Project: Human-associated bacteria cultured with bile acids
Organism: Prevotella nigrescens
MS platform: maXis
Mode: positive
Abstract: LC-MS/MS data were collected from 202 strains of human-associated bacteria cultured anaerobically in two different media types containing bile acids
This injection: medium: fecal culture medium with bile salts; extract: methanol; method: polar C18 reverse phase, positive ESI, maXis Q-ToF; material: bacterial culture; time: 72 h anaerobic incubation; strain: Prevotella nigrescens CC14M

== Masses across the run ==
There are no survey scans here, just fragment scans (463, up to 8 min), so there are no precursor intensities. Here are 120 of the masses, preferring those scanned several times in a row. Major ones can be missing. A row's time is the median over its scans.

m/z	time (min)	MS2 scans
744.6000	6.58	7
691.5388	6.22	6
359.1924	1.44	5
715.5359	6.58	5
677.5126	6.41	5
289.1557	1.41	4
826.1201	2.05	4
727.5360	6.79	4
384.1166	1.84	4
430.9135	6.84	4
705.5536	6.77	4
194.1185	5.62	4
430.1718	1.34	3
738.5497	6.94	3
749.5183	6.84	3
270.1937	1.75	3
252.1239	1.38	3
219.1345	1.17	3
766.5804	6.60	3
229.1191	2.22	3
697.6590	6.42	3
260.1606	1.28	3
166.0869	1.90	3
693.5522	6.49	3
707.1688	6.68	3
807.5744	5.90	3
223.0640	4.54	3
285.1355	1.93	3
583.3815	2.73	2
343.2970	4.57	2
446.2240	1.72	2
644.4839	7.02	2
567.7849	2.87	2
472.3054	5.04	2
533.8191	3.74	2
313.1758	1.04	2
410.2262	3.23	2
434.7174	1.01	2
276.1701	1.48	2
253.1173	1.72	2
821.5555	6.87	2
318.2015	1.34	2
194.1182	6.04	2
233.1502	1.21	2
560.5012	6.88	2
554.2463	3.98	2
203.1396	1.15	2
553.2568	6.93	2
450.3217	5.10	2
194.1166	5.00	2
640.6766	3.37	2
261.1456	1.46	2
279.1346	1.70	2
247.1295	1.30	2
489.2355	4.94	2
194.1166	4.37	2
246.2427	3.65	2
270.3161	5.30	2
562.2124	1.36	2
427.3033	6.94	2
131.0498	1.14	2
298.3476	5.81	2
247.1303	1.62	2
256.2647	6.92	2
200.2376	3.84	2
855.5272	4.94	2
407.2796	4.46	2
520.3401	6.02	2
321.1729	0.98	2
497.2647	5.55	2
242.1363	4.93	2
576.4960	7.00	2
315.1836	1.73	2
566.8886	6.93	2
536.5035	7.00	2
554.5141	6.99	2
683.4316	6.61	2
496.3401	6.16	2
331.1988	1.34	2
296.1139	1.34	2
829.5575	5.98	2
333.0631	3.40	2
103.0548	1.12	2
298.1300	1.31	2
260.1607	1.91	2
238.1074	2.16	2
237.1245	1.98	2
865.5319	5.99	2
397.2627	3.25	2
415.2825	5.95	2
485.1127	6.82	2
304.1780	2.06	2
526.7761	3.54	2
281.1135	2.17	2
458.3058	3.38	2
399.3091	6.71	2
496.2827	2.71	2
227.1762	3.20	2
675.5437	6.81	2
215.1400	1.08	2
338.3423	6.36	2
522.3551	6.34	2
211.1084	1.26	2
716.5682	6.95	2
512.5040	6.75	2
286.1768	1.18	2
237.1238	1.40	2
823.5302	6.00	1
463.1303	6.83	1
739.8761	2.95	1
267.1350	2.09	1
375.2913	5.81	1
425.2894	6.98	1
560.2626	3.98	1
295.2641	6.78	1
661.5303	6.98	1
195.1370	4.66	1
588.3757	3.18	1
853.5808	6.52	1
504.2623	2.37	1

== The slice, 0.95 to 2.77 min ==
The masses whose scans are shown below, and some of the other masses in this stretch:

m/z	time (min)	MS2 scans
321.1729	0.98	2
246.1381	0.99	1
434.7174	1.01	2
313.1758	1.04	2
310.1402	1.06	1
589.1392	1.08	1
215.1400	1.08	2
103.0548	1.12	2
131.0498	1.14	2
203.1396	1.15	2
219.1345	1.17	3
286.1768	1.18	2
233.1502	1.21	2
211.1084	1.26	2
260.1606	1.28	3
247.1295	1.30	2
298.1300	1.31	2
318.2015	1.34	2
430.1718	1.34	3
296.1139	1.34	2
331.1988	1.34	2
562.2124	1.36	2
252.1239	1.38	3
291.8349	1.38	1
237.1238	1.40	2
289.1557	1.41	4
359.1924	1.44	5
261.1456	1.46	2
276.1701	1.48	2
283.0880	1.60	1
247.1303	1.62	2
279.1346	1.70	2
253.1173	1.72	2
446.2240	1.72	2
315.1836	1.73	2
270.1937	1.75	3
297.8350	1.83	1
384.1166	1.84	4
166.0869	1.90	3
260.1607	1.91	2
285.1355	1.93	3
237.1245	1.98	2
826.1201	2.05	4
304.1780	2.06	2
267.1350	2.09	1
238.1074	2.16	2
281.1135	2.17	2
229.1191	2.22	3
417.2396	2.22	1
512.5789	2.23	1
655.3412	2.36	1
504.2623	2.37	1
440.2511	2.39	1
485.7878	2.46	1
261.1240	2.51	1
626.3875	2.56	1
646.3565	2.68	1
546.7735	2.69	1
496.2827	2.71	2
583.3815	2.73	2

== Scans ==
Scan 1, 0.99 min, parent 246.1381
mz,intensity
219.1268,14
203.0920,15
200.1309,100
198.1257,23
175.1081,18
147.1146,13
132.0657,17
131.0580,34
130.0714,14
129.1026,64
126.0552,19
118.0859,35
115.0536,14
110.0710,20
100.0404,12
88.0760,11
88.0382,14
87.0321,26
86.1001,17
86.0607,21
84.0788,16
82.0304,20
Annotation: By mass alone: 110.0710 C5H8N3+, 88.0760 C4H10NO+, 86.0607 C4H8NO+. Commonly read as 110.0710 (histidine immonium), though other structures fit.

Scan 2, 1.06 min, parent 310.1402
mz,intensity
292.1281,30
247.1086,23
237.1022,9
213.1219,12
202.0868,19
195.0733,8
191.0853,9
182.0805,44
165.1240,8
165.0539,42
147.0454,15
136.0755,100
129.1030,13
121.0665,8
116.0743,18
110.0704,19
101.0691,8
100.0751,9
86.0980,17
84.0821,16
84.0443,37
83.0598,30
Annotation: Likely formula C14H19N3O5 ([M+H]+, ion C14H20N3O5+). Class: Carboxylic acids and derivatives.
Possible structures for C14H19N3O5 [M+H]+ (probability): 0.23 Gln-Tyr, NC(=O)CCC(N)C(=O)NC(Cc1ccc(O)cc1)C(=O)O; 0.06 tyrosylglutamine, NC(=O)CCC(NC(=O)C(N)Cc1ccc(O)cc1)C(=O)O; 0.71 something else
Fragment ions: m/z 83.0598 C4H7N2+; m/z 84.0443 C4H6NO+; m/z 100.0751 C5H10NO+; m/z 129.1030 C6H13N2O+; m/z 136.0755 C8H10NO+; m/z 147.0454 C9H7O2+; m/z 165.0539 C7H7N3O2+•; m/z 202.0868 C12H12NO2+; m/z 247.1086 C13H15N2O3+ (loss of CH5NO2)

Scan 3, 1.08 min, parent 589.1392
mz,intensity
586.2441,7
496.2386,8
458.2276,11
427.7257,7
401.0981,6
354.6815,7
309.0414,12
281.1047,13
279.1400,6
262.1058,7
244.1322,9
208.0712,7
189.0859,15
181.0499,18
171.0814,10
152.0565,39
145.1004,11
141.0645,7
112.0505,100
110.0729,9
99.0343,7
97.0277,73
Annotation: Tentatively Nc1ccn(C2OC(COP(=O)(O)OC3C(CO)OC(n4cnc5c(=O)[nH]c(N)nc54)C3O)C(O)C2O)c(=O)n1 or a related isomer (C19H25N8O12P, [M+H]+).
Possible structures for C19H25N8O12P [M+H]+ (probability): 0.34 Nc1ccn(C2OC(COP(=O)(O)OC3C(CO)OC(n4cnc5c(=O)[nH]c(N)nc54)C3O)C(O)C2O)c(=O)n1; 0.17 Nc1ccn(C2OC(COP(=O)(O)OC3C(O)C(CO)OC3n3cnc4c(=O)[nH]c(N)nc43)C(O)C2O)c(=O)n1; 0.11 Nc1ccn(C2OC(CO)C(OP(=O)(O)OCC3OC(n4cnc5c(=O)[nH]c(N)nc54)C(O)C3O)C2O)c(=O)n1; 0.03 N=c1ccn(C2OC(CO)C(O)C2OP(=O)(O)OCC2OC(n3cnc4c(O)nc(=N)[nH]c43)C(O)C2O)c(O)n1; 0.03 Nc1ccn(C2OC(COP(=O)(O)OCC3OC(n4cnc5c(=O)[nH]c(N)nc54)C(O)C3O)C(O)C2O)c(=O)n1; 0.32 something else
Fragment ions: m/z 97.0277 C3H3N3O+•; m/z 112.0505 C4H6N3O+; m/z 171.0814 C12H11O+

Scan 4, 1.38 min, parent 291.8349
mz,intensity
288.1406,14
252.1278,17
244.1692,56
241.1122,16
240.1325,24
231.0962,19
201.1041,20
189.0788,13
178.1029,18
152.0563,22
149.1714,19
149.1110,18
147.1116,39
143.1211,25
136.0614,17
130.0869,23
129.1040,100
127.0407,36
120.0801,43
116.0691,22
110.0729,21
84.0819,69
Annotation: By mass alone: 84.0819 C5H10N+. Commonly read as 84.0819 (lysine or pipecolate immonium), though other structures fit.

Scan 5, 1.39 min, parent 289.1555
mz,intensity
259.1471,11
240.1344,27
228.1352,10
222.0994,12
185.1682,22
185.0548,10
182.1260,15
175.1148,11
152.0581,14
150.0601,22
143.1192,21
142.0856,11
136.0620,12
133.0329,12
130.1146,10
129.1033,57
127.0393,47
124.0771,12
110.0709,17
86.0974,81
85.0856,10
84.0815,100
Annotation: Tentative composition C16H21N2O3+. This scan alone may not settle the call.
Fragment ions: m/z 84.0815 C5H10N+; m/z 86.0974 C5H12N+; m/z 124.0771 C7H10NO+; m/z 127.0393 C6H7O3+; m/z 129.1033 C6H13N2O+; m/z 143.1192 C7H15N2O+; m/z 152.0581 C7H8N2O2+•

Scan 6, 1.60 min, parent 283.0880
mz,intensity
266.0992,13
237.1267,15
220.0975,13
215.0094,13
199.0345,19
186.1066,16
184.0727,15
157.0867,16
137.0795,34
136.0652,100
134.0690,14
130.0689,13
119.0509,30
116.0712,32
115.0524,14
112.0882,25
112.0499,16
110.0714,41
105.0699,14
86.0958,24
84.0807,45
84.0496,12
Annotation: By mass alone: 116.0712 C5H10NO2+, 110.0714 C5H8N3+, 105.0699 C8H9+. Commonly read as 110.0714 (histidine immonium), though other structures fit.

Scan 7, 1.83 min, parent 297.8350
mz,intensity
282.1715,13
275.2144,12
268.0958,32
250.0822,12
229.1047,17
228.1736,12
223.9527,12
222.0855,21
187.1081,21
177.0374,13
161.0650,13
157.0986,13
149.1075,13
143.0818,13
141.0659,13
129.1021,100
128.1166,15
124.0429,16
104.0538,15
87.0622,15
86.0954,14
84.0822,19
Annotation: No annotation.

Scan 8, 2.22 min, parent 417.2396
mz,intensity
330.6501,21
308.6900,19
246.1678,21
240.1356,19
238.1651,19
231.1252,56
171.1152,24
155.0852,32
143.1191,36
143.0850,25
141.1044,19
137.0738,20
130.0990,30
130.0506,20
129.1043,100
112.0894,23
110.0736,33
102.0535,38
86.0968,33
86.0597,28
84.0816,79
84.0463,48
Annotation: By mass alone: 143.1191 C7H15N2O+, 130.0506 C5H8NO3+, 86.0968 C5H12N+, 86.0597 C4H8NO+, 84.0816 C5H10N+. Commonly read as 86.0968 (leucine or isoleucine immonium), 84.0816 (lysine or pipecolate immonium), though other structures fit.

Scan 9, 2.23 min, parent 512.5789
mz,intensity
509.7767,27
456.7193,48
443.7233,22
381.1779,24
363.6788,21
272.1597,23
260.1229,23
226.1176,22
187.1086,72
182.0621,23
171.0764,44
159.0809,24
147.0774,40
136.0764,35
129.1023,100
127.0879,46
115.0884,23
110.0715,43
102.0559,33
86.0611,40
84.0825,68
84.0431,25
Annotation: By mass alone: 171.0764 C7H11N2O3+, 136.0764 C8H10NO+, 127.0879 C6H11N2O+, 110.0715 C5H8N3+, 102.0559 C4H8NO2+, 86.0611 C4H8NO+. Commonly read as 136.0764 (tyrosine immonium), 110.0715 (histidine immonium), though other structures fit.

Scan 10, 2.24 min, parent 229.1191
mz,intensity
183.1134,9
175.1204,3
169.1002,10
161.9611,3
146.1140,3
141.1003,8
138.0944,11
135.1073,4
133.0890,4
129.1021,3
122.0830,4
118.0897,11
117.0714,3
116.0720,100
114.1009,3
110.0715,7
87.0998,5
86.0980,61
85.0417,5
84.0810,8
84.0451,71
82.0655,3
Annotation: Ion formula C10H17N2O4+; adduct and structure open. This scan alone may not settle the call.
Possible structures for C10H16N2O4 [M+H]+ (probability): 0.17 3-(3,6-dioxo-5-propan-2-ylpiperazin-2-yl)propanoic acid, CC(C)C1NC(=O)C(CCC(=O)O)NC1=O; 0.12 Pyroglutamylvaline, CC(C)C(NC(=O)C1CCC(=O)N1)C(=O)O; 0.71 something else
Fragment ions: m/z 84.0451 C4H6NO+; m/z 84.0810 C5H10N+; m/z 116.0720 C5H10NO2+; m/z 183.1134 C9H15N2O2+ (loss of CH2O2)

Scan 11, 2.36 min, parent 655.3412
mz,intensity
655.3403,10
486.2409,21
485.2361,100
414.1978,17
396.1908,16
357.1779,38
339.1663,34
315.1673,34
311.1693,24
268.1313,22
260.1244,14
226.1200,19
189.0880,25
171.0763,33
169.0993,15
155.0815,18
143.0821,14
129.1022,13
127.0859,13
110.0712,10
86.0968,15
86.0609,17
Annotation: Tentative composition C28H47N8O10+.
Fragment ions: m/z 86.0609 C4H8NO+; m/z 86.0968 C5H12N+; m/z 110.0712 C5H8N3+; m/z 129.1022 C6H13N2O+; m/z 143.0821 C6H11N2O2+; m/z 155.0815 C7H11N2O2+; m/z 171.0763 C7H11N2O3+; m/z 226.1200 C10H16N3O3+; m/z 260.1244 C10H18N3O5+; m/z 311.1693 C9H23N6O6+; m/z 655.3403 C28H47N8O10+ precursor

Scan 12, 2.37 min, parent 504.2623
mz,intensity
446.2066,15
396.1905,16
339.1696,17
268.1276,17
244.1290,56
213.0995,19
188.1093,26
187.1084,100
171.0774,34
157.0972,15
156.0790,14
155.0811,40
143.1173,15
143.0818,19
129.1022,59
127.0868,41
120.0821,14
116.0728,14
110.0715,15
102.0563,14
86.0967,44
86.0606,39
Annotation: By mass alone: 143.0818 C6H11N2O2+, 120.0821 C8H10N+, 110.0715 C5H8N3+, 102.0563 C4H8NO2+, 86.0967 C5H12N+, 86.0606 C4H8NO+. Commonly read as 110.0715 (histidine immonium), 86.0967 (leucine or isoleucine immonium), though other structures fit.

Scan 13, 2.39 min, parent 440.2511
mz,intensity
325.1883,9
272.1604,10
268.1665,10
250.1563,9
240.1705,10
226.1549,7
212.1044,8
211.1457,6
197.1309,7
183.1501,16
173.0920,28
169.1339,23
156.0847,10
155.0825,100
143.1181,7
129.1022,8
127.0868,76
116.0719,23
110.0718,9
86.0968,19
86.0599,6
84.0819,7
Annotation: Tentatively CC(C)CC(NC(=O)C1CCCN1C(=O)CN)C(=O)NCC(=O)N1CCCC1C(=O)O or a related isomer (C20H33N5O6, [M+H]+). Class: Polypeptides.
Possible structures for C20H33N5O6 [M+H]+ (probability): 0.39 CC(C)CC(NC(=O)C1CCCN1C(=O)CN)C(=O)NCC(=O)N1CCCC1C(=O)O; 0.15 CCC(C)C(NC(=O)C1CCCN1C(=O)CN)C(=O)NCC(=O)N1CCCC1C(=O)O; 0.46 something else
Fragment ions: m/z 84.0819 C5H10N+; m/z 86.0599 C4H8NO+; m/z 86.0968 C5H12N+; m/z 110.0718 C5H8N3+; m/z 116.0719 C5H10NO2+; m/z 127.0868 C6H11N2O+; m/z 129.1022 C6H13N2O+; m/z 143.1181 C7H15N2O+; m/z 155.0825 C7H11N2O2+; m/z 169.1339 C9H17N2O+; m/z 173.0920 C7H13N2O3+; m/z 183.1501 C10H19N2O+; m/z 211.1457 C11H19N2O2+; m/z 212.1044 C9H14N3O3+; m/z 226.1549 C11H20N3O2+; m/z 240.1705 C12H22N3O2+; m/z 250.1563 C13H20N3O2+; m/z 268.1665 C13H22N3O3+; m/z 272.1604 C12H22N3O4+; m/z 325.1883 C15H25N4O4+

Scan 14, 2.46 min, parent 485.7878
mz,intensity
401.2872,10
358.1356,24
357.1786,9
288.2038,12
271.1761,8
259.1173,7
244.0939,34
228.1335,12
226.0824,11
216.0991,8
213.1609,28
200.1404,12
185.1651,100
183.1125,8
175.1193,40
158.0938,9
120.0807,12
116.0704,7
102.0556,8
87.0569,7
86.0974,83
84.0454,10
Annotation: By mass alone: 120.0807 C8H10N+, 116.0704 C5H10NO2+, 102.0556 C4H8NO2+, 86.0974 C5H12N+, 84.0454 C4H6NO+. Commonly read as 86.0974 (leucine or isoleucine immonium), though other structures fit.

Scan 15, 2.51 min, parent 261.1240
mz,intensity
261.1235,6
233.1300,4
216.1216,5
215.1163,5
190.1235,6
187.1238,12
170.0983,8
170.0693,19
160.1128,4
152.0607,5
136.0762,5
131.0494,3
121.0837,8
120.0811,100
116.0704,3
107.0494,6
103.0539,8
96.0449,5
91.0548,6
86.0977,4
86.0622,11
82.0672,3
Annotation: Likely formula C14H16N2O3 ([M+H]+, ion C14H17N2O3+). This scan alone may not settle the call.
Fragment ions: m/z 91.0548 C7H7+; m/z 96.0449 C5H6NO+; m/z 103.0539 C8H7+; m/z 107.0494 C7H7O+; m/z 120.0811 C8H10N+; m/z 136.0762 C8H10NO+; m/z 160.1128 C11H14N+; m/z 170.0693 C7H10N2O3+•; m/z 187.1238 C12H15N2+ (loss of C2H2O3); m/z 190.1235 C12H16NO+ (loss of C2HNO2); m/z 233.1300 C13H17N2O2+ (loss of CO); m/z 261.1235 C14H17N2O3+ precursor

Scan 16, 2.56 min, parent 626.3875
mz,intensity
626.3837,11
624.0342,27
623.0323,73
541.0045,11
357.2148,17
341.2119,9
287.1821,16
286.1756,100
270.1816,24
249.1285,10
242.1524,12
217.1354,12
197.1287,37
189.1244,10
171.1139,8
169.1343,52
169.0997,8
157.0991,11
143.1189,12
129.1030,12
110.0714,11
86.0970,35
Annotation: By mass alone: 143.1189 C7H15N2O+, 129.1030 C6H13N2O+, 110.0714 C5H8N3+, 86.0970 C5H12N+. Commonly read as 86.0970 (leucine or isoleucine immonium), though other structures fit.

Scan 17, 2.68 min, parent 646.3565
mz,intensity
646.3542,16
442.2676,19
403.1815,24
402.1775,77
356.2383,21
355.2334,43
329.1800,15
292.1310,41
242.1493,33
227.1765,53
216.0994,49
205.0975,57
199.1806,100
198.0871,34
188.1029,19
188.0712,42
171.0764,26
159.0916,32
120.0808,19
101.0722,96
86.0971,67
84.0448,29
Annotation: Tentative composition C31H48N7O8+.
Possible structures for C31H47N7O8 [M+H]+ (probability): 0.12 CCC(C)C(NC(=O)C(CCN)NC(=O)C(N)CC(=O)O)C(=O)NC(C(=O)NC(Cc1c[nH]c2ccccc12)C(=O)O)C(C)CC (in silico); 0.88 something else
Fragment ions: m/z 84.0448 C4H6NO+; m/z 86.0971 C5H12N+; m/z 101.0722 C4H9N2O+; m/z 120.0808 C8H10N+; m/z 159.0916 C10H11N2+; m/z 171.0764 C7H11N2O3+; m/z 188.0712 C11H10NO2+; m/z 188.1029 C7H14N3O3+; m/z 199.1806 C11H23N2O+; m/z 205.0975 C11H13N2O2+; m/z 227.1765 C12H23N2O2+; m/z 242.1493 C9H18N6O2+•; m/z 329.1800 C9H25N6O7+; m/z 402.1775 C19H24N5O5+; m/z 442.2676 C20H36N5O6+; m/z 646.3542 C31H48N7O8+ precursor

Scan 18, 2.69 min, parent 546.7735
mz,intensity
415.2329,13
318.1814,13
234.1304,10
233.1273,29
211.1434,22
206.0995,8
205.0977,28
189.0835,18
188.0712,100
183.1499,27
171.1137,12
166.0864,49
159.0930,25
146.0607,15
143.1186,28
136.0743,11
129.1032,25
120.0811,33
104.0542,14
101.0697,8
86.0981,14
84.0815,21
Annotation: By mass alone: 143.1186 C7H15N2O+, 129.1032 C6H13N2O+, 120.0811 C8H10N+, 84.0815 C5H10N+. Commonly read as 120.0811 (phenylalanine immonium), 84.0815 (lysine or pipecolate immonium), though other structures fit.

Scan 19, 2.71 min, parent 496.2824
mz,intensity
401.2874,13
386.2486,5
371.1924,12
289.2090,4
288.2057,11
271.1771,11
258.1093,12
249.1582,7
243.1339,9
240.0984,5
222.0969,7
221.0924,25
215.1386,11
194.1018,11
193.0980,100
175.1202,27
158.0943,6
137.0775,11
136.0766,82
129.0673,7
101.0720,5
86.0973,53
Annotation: By mass alone: 136.0766 C8H10NO+, 86.0973 C5H12N+. Commonly read as 136.0766 (tyrosine immonium), 86.0973 (leucine or isoleucine immonium), though other structures fit.

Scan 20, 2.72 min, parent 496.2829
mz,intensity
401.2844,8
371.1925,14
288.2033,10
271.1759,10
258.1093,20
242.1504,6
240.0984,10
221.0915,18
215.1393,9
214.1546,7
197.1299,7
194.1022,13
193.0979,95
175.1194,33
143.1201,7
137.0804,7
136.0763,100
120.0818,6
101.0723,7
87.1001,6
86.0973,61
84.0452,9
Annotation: By mass alone: 120.0818 C8H10N+, 101.0723 C4H9N2O+, 86.0973 C5H12N+, 84.0452 C4H6NO+. Commonly read as 86.0973 (leucine or isoleucine immonium), though other structures fit.

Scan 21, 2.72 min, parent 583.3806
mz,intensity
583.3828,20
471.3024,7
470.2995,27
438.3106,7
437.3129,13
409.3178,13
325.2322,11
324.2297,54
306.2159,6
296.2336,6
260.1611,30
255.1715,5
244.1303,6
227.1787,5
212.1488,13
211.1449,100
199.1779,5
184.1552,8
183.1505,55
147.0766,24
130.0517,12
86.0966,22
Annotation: Tentatively CC(C)CC(N)C(=O)N1CCCC1C(=O)NC(CC(C)C)C(=O)NC(CC(C)C)C(=O)NC(CCC(N)=O)C(=O)O or a related isomer (C28H50N6O7, [M+H]+).
Possible structures for C28H50N6O7 [M+H]+ (probability): 0.11 CC(C)CC(N)C(=O)N1CCCC1C(=O)NC(CC(C)C)C(=O)NC(CC(C)C)C(=O)NC(CCC(N)=O)C(=O)O; 0.89 something else
Fragment ions: m/z 86.0966 C5H12N+; m/z 147.0766 C5H11N2O3+; m/z 183.1505 C10H19N2O+; m/z 211.1449 C11H19N2O2+; m/z 244.1303 C10H18N3O4+; m/z 255.1715 C13H23N2O3+; m/z 260.1611 C11H22N3O4+; m/z 296.2336 C16H30N3O2+; m/z 306.2159 C12H28N5O4+; m/z 324.2297 C17H30N3O3+; m/z 437.3129 C23H41N4O4+; m/z 438.3106 C22H40N5O4+; m/z 470.2995 C22H40N5O6+; m/z 583.3828 C28H51N6O7+ precursor

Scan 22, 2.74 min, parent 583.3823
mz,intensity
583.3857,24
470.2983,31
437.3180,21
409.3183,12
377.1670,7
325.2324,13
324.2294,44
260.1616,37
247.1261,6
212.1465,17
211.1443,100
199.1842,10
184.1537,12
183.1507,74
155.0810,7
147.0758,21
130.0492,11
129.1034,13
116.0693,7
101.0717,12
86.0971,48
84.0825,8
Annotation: Tentatively CC(C)CC(N)C(=O)N1CCCC1C(=O)NC(CC(C)C)C(=O)NC(CC(C)C)C(=O)NC(CCC(N)=O)C(=O)O or a related isomer (C28H50N6O7, [M+H]+). Class: Polypeptides.
Possible structures for C28H50N6O7 [M+H]+ (probability): 0.10 CC(C)CC(N)C(=O)N1CCCC1C(=O)NC(CC(C)C)C(=O)NC(CC(C)C)C(=O)NC(CCC(N)=O)C(=O)O; 0.90 something else
Fragment ions: m/z 86.0971 C5H12N+; m/z 101.0717 C4H9N2O+; m/z 129.1034 C6H13N2O+; m/z 183.1507 C10H19N2O+; m/z 211.1443 C11H19N2O2+; m/z 260.1616 C11H22N3O4+; m/z 324.2294 C17H30N3O3+; m/z 470.2983 C22H40N5O6+; m/z 583.3857 C28H51N6O7+ precursor

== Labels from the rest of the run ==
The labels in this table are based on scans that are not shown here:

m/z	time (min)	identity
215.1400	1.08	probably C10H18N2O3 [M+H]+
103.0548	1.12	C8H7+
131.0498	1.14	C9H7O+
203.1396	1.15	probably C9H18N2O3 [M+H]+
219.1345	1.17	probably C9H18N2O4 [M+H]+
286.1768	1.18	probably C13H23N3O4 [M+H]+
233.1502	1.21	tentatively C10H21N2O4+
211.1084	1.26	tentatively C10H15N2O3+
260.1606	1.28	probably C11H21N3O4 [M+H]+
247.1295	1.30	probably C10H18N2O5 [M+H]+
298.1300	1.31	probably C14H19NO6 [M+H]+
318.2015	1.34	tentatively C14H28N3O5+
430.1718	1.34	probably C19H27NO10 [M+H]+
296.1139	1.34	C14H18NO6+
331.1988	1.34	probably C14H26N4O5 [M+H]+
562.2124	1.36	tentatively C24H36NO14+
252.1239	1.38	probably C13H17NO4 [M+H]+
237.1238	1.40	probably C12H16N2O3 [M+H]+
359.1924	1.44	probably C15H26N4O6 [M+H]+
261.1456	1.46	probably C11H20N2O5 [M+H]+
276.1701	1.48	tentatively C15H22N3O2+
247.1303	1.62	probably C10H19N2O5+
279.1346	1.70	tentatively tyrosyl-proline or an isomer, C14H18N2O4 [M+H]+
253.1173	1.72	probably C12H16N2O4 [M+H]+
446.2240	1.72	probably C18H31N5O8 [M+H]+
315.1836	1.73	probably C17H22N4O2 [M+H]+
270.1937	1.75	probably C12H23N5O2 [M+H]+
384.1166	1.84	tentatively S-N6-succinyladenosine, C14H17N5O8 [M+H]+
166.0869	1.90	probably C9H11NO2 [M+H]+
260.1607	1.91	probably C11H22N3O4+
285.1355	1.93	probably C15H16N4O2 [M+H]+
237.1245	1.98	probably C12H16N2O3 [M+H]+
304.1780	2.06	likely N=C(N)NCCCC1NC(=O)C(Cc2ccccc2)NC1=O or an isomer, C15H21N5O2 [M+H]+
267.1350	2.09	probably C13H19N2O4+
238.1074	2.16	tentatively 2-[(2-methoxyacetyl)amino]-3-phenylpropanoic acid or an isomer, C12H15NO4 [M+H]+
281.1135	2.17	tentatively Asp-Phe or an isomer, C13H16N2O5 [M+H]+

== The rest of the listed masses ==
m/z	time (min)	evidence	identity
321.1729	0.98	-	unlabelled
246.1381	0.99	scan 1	unlabelled
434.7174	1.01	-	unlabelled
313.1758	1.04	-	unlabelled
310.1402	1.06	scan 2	probably C14H19N3O5 [M+H]+
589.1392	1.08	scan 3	tentatively Nc1ccn(C2OC(COP(=O)(O)OC3C(CO)OC(n4cnc5c(=O)[nH]c(N)nc54)C3O)C(O)C2O)c(=O)n1 or an isomer, C19H25N8O12P [M+H]+
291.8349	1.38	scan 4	unlabelled
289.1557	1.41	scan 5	tentatively C16H21N2O3+
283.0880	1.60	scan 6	unlabelled
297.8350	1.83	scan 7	unlabelled
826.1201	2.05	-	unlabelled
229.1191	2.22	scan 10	probably C10H17N2O4+
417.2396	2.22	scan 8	unlabelled
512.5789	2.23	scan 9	unlabelled
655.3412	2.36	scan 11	tentatively C28H47N8O10+
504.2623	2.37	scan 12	unlabelled
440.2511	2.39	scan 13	tentatively CC(C)CC(NC(=O)C1CCCN1C(=O)CN)C(=O)NCC(=O)N1CCCC1C(=O)O or an isomer, C20H33N5O6 [M+H]+
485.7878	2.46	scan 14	unlabelled
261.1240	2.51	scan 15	probably C14H16N2O3 [M+H]+
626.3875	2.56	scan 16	unlabelled
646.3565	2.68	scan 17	tentatively C31H48N7O8+
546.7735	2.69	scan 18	unlabelled
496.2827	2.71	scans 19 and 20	unlabelled
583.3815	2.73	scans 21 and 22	tentatively CC(C)CC(N)C(=O)N1CCCC1C(=O)NC(CC(C)C)C(=O)NC(CC(C)C)C(=O)NC(CCC(N)=O)C(=O)O or an isomer, C28H50N6O7 [M+H]+